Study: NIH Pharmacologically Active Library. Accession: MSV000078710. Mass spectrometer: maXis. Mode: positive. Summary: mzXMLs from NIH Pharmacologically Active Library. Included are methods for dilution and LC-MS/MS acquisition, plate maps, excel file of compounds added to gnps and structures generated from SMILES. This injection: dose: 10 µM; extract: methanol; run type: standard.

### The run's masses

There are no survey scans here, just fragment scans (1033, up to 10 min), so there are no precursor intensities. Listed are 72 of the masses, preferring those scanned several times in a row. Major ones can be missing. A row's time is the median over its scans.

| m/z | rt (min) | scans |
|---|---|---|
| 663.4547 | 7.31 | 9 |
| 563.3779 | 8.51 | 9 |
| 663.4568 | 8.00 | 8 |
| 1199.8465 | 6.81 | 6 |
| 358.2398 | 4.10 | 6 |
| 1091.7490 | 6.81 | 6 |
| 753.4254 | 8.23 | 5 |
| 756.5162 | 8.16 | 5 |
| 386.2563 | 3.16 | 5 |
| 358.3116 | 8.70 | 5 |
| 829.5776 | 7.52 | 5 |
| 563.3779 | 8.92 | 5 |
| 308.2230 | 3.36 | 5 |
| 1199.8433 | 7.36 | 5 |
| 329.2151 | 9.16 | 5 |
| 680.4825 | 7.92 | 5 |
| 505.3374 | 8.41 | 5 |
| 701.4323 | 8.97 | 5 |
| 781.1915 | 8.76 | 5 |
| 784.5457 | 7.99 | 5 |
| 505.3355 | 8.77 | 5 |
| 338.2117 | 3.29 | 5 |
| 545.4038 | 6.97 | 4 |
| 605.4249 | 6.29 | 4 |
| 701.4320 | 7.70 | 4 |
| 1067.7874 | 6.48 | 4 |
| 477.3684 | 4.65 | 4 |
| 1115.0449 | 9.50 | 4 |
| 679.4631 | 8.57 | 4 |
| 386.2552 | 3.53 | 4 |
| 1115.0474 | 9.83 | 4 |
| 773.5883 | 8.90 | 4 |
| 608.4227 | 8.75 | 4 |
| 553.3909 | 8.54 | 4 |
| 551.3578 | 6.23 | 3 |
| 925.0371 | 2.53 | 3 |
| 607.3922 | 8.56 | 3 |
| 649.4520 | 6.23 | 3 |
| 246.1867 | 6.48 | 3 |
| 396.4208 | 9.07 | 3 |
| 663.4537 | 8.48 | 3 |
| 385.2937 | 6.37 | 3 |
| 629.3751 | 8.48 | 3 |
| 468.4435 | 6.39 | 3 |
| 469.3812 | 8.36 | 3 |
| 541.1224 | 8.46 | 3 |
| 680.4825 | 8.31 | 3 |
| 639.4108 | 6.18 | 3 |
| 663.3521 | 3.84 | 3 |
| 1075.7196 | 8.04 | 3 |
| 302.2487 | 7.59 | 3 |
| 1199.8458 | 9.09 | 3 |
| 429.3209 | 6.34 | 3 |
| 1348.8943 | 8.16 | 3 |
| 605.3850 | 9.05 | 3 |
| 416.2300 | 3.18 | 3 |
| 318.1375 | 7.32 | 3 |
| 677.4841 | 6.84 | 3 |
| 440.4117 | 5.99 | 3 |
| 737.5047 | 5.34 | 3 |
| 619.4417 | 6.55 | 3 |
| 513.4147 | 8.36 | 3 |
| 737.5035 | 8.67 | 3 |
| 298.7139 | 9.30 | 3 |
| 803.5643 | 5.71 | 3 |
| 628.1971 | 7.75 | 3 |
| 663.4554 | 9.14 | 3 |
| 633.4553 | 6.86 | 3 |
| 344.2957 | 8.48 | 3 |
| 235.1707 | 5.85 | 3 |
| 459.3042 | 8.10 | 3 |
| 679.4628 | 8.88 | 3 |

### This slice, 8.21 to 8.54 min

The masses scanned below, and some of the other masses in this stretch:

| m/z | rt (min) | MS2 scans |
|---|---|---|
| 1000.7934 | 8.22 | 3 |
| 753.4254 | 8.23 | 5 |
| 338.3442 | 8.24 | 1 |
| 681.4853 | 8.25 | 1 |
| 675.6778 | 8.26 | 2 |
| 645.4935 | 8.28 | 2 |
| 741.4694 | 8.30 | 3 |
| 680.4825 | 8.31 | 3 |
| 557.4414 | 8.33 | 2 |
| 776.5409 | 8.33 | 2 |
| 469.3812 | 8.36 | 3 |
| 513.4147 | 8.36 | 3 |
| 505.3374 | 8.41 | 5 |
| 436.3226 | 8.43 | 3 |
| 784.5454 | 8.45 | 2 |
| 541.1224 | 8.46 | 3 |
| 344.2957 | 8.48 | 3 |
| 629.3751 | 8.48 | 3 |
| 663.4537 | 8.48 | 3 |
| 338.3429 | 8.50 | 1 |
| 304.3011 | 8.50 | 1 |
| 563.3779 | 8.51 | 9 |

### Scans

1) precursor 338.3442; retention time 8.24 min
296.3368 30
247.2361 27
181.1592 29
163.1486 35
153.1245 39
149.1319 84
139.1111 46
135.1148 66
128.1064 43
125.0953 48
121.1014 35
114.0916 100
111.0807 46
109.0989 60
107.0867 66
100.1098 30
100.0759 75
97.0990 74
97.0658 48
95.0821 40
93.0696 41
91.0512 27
Probably FA 22:1 amide, C22H43NO, as [M+H]+. (p = 0.90).
Annotated peaks: 181.1592: C12H21O+; 163.1486: C12H19+; 149.1319: C11H17+; 139.1111: C9H15O+; 135.1148: C10H15+; 128.1064: C7H14NO+; 125.0953: C8H13O+; 121.1014: C9H13+; 114.0916: C6H12NO+; 111.0807: C7H11O+; 107.0867: C8H11+; 100.0759: C5H10NO+; 97.0990: C7H13+; 97.0658: C6H9O+; 93.0696: C7H9+

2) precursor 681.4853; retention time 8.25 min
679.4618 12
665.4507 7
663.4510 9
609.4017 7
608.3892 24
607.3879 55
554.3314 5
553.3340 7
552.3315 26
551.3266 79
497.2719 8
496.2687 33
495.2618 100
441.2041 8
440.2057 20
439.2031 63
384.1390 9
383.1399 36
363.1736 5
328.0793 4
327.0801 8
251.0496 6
Best ion formula, uncertain: C42H67NO4P+. What was isolated is the M+1 isotope of that ion. (p = 0.80)

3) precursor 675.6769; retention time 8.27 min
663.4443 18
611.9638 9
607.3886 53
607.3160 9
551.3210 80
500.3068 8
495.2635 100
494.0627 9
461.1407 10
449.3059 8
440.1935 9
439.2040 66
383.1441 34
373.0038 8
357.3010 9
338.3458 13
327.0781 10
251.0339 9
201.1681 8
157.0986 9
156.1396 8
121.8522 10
Comes out with scan 1, and together they fit one molecule, C22H43NO, as [M+H]+ there and [2M+H]+ here. That would make the ion C44H87N2O2+.

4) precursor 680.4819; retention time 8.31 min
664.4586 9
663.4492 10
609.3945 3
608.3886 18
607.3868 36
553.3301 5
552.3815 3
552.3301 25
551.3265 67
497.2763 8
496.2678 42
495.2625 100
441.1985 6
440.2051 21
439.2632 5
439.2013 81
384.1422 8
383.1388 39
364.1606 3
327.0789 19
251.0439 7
[M+NH4]+ of C42H63O4P; best candidate, uncertain: Tris(2,4-di-tert-butylphenyl)phosphate, CC(C)(C)c1ccc(OP(=O)(Oc2ccc(C(C)(C)C)cc2C(C)(C)C)Oc2ccc(C(C)(C)C)cc2C(C)(C)C)c(C(C)(C)C)c1. This scan alone may not settle the call. (p = 0.70).
Annotated peaks: 663.4492: C42H64O4P+; 607.3868: C38H56O4P+; 551.3265: C34H48O4P+; 497.2763: C30H42O4P+; 495.2625: C30H40O4P+; 439.2013: C26H32O4P+; 383.1388: C22H24O4P+; 251.0439: C12H12O4P+
Candidates for C42H63O4P [M+NH4]+, with the chance of each: Tris(2,4-di-tert-butylphenyl)phosphate, CC(C)(C)c1ccc(OP(=O)(Oc2ccc(C(C)(C)C)cc2C(C)(C)C)Oc2ccc(C(C)(C)C)cc2C(C)(C)C)c(C(C)(C)C)c1 0.70; not listed 0.30

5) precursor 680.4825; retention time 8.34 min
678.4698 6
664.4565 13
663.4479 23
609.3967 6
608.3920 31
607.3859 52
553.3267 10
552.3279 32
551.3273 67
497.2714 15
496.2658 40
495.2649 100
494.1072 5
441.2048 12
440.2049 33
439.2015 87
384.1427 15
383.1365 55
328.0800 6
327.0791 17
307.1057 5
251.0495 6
Composition C42H67NO4P+; not identified further. (p = 0.94).
Annotated peaks: 663.4479: C42H64O4P+; 607.3859: C38H56O4P+; 551.3273: C34H48O4P+; 495.2649: C30H40O4P+; 439.2015: C26H32O4P+; 383.1365: C22H24O4P+; 307.1057: C16H20O4P+

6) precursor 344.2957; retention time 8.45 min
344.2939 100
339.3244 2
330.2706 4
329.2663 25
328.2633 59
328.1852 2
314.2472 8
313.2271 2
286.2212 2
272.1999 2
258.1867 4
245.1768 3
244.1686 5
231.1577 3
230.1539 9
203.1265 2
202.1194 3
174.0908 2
Best ion formula, uncertain: C23H38NO+. This scan alone may not settle the call. (p = 0.75).
Annotated peaks: 344.2939: C23H38NO+ precursor; 328.2633: C22H34NO+; 314.2472: C21H32NO+; 258.1867: C17H24NO+; 244.1686: C16H22NO+; 230.1539: C15H20NO+

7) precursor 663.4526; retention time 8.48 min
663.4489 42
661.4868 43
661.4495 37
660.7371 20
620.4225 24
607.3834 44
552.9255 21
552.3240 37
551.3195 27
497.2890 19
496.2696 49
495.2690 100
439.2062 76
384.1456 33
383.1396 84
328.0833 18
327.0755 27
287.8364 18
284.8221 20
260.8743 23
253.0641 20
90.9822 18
Composition C42H64O4P+; not identified further.

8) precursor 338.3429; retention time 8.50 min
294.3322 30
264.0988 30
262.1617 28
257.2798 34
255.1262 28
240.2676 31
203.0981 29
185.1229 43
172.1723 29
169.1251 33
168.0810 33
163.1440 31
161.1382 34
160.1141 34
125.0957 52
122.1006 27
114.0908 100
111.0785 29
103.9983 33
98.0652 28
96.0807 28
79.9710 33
Composition C22H44NO+; not identified further. This scan alone may not settle the call. Some main peaks are unassigned, so the spectrum may be mixed.

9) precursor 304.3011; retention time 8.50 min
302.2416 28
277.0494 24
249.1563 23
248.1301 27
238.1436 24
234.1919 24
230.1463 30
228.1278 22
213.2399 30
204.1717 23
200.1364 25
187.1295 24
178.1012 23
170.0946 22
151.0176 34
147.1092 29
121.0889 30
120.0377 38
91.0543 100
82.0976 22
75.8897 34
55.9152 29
Best ion formula, uncertain: C21H38N+. This scan alone may not settle the call. Some main peaks are unassigned, so the spectrum may be mixed.

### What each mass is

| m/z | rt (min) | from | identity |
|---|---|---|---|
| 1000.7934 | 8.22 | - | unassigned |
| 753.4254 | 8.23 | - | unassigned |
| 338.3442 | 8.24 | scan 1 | likely FA 22:1 amide, C22H43NO [M+H]+, usually a lab contaminant |
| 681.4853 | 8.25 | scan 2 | perhaps an isotope peak of C42H67NO4P+ |
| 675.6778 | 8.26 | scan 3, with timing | probably [2M+H]+ of the molecule that gives 338.3442 (likely FA 22:1 amide), usually a lab contaminant |
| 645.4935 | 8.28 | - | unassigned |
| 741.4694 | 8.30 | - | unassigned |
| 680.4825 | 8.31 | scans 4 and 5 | tentatively Tris(2,4-di-tert-butylphenyl)phosphate, C42H63O4P [M+NH4]+, usually a lab contaminant |
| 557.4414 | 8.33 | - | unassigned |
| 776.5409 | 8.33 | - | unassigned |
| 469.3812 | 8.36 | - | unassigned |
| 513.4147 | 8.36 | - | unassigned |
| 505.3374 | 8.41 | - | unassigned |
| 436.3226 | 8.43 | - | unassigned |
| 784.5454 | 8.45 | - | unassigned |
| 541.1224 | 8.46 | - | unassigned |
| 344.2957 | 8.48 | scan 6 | tentatively C23H38NO+ |
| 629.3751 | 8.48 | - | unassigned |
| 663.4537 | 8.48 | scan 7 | probably C42H64O4P+ |
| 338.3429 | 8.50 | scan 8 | probably C22H44NO+ (the spectrum may be mixed) |
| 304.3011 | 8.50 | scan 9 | tentatively C21H38N+ (the spectrum may be mixed) |
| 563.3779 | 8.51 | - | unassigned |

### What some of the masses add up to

- At 8.24 min, 2 masses probably come from one molecule, likely FA 22:1 amide (C22H43NO), usually a lab contaminant: 338.3442 [M+H]+ and 675.6778 [2M+H]+.